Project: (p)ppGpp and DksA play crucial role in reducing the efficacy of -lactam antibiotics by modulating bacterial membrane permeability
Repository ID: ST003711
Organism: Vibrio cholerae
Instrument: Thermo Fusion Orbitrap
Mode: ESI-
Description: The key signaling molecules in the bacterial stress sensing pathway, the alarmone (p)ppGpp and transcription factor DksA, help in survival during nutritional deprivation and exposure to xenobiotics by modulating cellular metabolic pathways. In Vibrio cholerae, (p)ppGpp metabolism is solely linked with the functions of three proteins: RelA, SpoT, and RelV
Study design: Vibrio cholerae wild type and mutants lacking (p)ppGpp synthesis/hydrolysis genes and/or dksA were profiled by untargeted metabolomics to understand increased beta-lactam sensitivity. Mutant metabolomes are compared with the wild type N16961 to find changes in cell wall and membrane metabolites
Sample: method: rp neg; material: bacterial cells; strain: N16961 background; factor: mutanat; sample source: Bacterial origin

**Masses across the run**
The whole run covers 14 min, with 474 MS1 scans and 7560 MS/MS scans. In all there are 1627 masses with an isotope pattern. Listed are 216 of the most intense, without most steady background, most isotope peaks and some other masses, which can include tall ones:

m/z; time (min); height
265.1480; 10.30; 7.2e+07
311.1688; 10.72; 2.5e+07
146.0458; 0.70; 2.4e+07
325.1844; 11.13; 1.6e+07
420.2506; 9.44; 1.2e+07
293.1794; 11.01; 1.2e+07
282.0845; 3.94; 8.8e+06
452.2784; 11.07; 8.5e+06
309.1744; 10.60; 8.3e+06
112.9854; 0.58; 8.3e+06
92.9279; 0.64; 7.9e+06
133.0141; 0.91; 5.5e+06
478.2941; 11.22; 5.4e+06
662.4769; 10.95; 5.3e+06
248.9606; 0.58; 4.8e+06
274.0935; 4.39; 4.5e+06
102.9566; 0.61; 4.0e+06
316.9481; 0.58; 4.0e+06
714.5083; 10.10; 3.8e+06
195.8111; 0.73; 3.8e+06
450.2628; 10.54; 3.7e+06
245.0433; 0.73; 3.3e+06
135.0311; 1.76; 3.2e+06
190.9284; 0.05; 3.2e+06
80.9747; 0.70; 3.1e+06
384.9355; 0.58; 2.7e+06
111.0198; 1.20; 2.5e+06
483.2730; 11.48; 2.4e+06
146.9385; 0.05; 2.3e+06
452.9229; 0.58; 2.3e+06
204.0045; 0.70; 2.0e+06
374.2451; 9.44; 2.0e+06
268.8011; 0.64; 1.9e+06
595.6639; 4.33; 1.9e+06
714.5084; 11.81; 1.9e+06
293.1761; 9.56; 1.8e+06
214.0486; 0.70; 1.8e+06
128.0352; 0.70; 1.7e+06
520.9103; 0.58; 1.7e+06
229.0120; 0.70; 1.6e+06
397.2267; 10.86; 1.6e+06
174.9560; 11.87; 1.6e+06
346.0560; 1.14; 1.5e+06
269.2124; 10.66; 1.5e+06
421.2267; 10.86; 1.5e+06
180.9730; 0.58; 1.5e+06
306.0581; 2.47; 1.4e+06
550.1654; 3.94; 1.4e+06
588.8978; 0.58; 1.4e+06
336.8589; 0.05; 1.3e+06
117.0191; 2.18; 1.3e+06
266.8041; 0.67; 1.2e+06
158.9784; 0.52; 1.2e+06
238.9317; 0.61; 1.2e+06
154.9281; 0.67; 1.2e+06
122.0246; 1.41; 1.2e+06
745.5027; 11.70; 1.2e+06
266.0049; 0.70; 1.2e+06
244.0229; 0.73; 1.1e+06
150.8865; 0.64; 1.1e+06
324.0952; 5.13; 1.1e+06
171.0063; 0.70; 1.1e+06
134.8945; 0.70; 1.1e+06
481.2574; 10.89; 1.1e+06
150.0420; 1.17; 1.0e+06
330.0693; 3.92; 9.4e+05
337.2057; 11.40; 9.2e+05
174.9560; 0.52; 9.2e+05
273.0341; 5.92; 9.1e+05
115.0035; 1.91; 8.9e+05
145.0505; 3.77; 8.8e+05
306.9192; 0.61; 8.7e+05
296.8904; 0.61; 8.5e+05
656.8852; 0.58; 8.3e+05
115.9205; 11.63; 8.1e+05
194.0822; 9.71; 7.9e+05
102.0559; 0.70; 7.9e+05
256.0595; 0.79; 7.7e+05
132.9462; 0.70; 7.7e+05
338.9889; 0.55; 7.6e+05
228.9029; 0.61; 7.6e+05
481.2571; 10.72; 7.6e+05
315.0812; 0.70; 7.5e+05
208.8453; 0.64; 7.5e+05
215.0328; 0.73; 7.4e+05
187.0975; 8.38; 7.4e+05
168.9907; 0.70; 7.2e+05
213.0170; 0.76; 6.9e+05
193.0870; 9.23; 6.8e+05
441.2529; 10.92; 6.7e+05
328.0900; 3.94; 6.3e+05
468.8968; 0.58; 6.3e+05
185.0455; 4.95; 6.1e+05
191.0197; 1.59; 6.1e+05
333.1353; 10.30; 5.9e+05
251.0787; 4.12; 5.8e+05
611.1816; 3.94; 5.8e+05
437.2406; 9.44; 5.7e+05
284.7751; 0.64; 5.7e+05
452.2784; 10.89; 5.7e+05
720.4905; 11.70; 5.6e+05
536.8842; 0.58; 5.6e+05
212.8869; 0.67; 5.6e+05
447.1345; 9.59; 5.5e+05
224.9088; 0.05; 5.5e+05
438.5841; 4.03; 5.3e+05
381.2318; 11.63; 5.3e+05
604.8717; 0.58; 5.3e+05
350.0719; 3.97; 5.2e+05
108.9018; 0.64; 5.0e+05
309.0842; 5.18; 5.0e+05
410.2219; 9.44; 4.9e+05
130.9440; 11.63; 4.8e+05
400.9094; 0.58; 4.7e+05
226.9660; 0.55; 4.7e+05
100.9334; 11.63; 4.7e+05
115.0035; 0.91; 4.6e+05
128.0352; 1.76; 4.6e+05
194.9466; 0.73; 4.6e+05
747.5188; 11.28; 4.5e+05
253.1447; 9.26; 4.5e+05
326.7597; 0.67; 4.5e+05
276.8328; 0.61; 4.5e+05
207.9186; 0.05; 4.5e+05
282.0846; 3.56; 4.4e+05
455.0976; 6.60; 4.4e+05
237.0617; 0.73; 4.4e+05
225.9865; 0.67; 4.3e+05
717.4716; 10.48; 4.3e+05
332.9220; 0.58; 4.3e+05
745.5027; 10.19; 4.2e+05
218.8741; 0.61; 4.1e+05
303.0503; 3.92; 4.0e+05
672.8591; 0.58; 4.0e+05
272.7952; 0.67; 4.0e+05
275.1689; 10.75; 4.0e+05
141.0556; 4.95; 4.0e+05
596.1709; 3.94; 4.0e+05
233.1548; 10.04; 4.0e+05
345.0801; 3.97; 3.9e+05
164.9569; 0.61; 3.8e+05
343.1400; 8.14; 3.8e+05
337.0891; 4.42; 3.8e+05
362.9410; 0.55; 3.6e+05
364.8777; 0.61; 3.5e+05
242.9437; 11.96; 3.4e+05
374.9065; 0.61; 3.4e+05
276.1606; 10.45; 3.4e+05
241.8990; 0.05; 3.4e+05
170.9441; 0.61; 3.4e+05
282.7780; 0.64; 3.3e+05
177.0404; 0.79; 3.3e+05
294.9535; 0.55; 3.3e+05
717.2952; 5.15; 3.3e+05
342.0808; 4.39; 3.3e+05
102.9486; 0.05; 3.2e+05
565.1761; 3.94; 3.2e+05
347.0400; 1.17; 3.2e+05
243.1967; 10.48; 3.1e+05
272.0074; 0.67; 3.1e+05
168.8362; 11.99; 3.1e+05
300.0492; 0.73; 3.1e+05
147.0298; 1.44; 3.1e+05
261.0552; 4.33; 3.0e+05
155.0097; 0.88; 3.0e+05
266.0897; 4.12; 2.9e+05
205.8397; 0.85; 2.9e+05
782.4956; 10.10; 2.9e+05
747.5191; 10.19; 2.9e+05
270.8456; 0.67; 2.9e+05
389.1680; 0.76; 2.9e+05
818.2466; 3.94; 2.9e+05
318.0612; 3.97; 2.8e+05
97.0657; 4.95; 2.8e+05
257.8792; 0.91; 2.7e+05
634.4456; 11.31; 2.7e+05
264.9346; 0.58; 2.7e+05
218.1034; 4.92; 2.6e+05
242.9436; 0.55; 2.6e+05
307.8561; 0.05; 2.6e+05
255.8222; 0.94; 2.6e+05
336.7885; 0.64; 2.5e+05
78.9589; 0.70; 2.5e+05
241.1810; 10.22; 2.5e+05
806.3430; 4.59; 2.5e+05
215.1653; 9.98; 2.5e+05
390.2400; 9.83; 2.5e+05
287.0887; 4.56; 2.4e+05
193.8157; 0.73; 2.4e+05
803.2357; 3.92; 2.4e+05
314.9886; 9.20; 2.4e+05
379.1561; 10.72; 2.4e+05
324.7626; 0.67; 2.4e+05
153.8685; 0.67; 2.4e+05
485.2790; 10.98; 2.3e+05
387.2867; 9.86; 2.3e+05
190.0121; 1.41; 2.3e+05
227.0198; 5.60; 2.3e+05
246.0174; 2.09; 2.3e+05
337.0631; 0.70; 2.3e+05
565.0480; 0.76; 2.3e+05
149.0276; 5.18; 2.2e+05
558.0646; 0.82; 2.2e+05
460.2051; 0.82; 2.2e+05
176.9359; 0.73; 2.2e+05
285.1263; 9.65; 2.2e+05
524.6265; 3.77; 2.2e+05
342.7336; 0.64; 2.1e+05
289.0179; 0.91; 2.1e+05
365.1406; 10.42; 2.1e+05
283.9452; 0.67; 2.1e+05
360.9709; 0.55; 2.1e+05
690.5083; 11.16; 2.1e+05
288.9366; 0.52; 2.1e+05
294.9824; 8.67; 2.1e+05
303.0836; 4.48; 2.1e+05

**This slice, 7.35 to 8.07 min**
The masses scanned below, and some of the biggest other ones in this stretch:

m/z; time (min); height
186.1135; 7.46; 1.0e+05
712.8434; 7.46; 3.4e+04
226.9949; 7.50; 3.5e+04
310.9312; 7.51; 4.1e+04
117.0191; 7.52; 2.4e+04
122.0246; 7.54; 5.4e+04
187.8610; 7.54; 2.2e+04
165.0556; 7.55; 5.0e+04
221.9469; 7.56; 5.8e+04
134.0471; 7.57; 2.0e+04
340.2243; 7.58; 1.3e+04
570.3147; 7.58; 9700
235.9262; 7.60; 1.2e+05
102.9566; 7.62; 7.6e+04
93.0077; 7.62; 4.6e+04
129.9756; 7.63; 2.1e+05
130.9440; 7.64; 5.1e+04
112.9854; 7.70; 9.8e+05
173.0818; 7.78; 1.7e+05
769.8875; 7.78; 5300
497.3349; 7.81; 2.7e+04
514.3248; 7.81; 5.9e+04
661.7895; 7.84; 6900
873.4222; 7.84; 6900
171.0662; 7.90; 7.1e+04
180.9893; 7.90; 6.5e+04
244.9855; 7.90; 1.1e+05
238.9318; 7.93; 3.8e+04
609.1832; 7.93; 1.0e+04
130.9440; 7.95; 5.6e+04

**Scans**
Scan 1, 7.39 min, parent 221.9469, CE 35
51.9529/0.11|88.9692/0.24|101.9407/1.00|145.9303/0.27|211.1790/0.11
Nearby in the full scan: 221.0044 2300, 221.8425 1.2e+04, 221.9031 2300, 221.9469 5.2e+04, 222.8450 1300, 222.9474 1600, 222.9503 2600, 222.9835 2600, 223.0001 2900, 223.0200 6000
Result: Likely iron adduct ion: FeC4H6O7-. Estimated probability 0.66.

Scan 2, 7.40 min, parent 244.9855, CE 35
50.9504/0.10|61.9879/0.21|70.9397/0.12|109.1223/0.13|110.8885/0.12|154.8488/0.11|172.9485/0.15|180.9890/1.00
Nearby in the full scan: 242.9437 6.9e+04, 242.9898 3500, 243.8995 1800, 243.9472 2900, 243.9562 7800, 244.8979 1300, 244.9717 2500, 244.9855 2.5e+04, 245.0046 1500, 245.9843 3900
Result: Likely inorganic or metal-containing ion. Estimated probability 0.65.

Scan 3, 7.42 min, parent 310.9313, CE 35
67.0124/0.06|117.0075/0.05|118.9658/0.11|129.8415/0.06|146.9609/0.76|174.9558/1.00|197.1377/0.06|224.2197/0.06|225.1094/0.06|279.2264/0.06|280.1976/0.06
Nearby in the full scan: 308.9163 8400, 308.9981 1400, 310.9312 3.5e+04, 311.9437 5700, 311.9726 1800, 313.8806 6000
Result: Likely inorganic or metal-containing ion. Estimated probability 0.80.

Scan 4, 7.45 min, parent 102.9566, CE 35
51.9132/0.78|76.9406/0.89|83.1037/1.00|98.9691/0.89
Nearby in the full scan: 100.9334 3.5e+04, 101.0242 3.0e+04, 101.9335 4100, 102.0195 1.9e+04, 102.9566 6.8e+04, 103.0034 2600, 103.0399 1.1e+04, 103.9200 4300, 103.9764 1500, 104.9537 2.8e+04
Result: Likely inorganic or metal-containing ion. Estimated probability 0.65.

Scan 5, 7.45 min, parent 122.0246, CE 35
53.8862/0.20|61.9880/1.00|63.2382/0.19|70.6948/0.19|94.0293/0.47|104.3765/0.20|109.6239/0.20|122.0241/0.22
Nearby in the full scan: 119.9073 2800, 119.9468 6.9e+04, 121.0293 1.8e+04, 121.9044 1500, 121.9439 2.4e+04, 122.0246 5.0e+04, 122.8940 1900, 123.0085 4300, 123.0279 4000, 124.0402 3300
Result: Tentative composition C6H4NO2-. Some main peaks are unassigned, so the spectrum may be mixed.

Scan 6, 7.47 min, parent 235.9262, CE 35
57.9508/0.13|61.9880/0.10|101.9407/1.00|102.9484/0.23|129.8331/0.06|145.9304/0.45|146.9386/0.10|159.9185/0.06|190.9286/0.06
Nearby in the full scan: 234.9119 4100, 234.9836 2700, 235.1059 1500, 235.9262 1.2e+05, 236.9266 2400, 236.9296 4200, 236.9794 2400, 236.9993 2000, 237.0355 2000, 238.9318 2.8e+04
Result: Likely inorganic or metal-containing ion. Estimated probability 0.80.

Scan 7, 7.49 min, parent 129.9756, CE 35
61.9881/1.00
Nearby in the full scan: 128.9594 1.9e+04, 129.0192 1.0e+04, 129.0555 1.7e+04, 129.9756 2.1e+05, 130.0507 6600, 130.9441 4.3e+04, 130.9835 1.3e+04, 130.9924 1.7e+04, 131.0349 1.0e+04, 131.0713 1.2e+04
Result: Likely inorganic or metal-containing ion. A better scan would help confirm this. Estimated probability 0.78.

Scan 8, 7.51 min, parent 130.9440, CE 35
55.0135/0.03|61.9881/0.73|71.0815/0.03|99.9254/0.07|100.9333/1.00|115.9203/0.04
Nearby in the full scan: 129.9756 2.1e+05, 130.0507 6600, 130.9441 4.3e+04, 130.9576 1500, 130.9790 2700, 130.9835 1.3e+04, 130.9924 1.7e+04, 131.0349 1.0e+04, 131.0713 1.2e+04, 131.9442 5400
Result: Likely inorganic or metal-containing ion. Estimated probability 0.80. The spectrum may be mixed.

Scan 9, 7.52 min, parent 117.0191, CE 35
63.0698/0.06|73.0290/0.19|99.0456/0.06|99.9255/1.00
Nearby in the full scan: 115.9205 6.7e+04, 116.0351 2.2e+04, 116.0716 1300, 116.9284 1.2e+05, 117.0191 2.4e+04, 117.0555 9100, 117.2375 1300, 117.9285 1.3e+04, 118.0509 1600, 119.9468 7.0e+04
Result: Tentative composition C4H5O4-. A better scan would help confirm this. The spectrum may be mixed.

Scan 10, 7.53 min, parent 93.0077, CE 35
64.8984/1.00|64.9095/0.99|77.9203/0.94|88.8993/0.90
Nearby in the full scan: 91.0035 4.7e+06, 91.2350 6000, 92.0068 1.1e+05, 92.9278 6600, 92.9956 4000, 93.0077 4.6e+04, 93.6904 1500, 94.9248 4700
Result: Likely inorganic or metal-containing ion. Estimated probability 0.65.

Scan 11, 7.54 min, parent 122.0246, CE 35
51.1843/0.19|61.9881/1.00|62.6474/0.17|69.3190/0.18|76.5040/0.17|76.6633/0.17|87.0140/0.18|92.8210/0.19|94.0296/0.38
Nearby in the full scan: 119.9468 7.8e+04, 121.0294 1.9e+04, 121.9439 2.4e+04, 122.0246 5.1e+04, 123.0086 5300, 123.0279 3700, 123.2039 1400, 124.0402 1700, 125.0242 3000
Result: Tentative composition C6H4NO2-. A better scan would help confirm this. Some main peaks are unassigned, so the spectrum may be mixed.

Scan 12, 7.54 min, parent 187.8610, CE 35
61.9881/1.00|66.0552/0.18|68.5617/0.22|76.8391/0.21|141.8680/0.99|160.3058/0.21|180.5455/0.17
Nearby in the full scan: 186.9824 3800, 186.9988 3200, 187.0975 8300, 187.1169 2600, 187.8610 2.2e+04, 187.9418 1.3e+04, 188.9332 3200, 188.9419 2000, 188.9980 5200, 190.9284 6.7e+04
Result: Likely inorganic or metal-containing ion. A better scan would help confirm this. Estimated probability 0.78.

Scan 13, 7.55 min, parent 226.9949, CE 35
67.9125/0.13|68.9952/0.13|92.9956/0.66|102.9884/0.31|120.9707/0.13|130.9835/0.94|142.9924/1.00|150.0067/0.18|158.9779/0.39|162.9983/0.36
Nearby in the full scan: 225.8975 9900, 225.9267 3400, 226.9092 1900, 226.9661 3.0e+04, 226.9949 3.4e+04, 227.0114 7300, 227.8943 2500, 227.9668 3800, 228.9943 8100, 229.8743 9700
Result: The ion is C5H2F7O2-. Estimated probability 0.99.
Peak assignments:
68.9952 CF3-
92.9956 C3F3-
142.9924 C4F5- (loss of CH2F2O2)
162.9983 C4HF6- (loss of CHFO2)

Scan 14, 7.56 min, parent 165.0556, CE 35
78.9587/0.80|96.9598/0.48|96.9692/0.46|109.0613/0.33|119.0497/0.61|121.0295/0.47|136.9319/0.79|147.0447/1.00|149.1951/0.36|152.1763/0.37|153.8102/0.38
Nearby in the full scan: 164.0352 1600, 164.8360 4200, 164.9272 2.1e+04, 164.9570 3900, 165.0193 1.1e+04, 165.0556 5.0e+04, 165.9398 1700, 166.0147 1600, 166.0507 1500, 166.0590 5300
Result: The ion is C9H9O3-. Some main peaks are unassigned, so the spectrum may be mixed.

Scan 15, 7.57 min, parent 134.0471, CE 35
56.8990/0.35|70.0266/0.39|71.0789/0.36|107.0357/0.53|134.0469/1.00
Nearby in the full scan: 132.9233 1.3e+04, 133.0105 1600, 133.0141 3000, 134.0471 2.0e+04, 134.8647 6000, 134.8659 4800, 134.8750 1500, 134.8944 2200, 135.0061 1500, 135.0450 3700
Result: Tentative composition C5H4N5-.

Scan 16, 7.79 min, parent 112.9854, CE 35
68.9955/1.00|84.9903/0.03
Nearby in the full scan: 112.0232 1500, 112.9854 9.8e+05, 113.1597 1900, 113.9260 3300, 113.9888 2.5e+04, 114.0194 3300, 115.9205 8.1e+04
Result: The ion is C2F3O2-. Estimated probability 0.97. Class: Carboxylic acids and derivatives. Possibly formed in the source.
Peak assignments:
68.9955 CF3- (loss of CO2)

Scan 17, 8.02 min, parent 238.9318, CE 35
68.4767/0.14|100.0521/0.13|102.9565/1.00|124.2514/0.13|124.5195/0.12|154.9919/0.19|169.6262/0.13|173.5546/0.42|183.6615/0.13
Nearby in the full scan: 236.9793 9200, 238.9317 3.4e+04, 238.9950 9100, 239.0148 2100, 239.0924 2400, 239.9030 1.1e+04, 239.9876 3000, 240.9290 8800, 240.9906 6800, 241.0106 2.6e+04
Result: Likely salt cluster ion: C3H3O6ClNa3-. A better scan would help confirm this. Estimated probability 0.93.

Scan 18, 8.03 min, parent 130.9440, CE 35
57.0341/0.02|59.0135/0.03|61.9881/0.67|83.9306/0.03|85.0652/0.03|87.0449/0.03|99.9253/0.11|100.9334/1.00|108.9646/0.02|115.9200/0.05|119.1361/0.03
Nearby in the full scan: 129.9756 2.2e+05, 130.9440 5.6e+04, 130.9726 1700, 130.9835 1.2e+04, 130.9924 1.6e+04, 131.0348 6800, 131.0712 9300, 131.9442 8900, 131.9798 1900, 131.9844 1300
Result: Likely inorganic or metal-containing ion. Estimated probability 0.80.

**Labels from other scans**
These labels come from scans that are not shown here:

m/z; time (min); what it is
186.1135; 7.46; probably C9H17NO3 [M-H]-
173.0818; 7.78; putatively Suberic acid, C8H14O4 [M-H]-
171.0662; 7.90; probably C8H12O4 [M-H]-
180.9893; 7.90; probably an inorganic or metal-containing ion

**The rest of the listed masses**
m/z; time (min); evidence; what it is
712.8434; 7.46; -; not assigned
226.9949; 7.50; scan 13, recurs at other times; C5H2F7O2- (perhaps background, or a peak's tail)
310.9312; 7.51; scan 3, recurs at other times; probably an inorganic or metal-containing ion (perhaps background, or a peak's tail)
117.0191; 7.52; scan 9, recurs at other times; tentatively C4H5O4- (the spectrum may be mixed) (perhaps background, or a peak's tail)
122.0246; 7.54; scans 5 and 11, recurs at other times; tentatively C6H4NO2- (the spectrum may be mixed) (perhaps background, or a peak's tail)
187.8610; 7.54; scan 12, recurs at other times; probably an inorganic or metal-containing ion (perhaps background, or a peak's tail)
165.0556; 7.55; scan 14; probably C9H9O3- (the spectrum may be mixed)
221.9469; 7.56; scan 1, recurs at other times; probably an iron adduct ion (perhaps background, or a peak's tail)
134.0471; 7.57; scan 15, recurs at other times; tentatively C5H4N5- (perhaps background, or a peak's tail)
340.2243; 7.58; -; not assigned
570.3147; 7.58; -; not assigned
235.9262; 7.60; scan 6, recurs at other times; probably an inorganic or metal-containing ion (perhaps background, or a peak's tail)
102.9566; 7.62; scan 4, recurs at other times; probably an inorganic or metal-containing ion (perhaps background, or a peak's tail)
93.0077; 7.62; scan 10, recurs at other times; probably an inorganic or metal-containing ion (perhaps background, or a peak's tail)
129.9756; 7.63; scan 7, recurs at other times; probably an inorganic or metal-containing ion (perhaps background, or a peak's tail)
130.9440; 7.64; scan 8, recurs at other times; probably an inorganic or metal-containing ion (perhaps background, or a peak's tail)
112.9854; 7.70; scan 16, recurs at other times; C2F3O2- (perhaps background, or a peak's tail)
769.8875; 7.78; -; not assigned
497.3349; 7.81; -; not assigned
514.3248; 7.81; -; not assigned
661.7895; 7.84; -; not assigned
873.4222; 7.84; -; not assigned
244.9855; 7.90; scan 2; probably an inorganic or metal-containing ion
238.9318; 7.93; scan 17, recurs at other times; probably a salt cluster ion (perhaps background, or a peak's tail)
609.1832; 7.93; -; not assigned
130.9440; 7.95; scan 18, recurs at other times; probably an inorganic or metal-containing ion (perhaps background, or a peak's tail)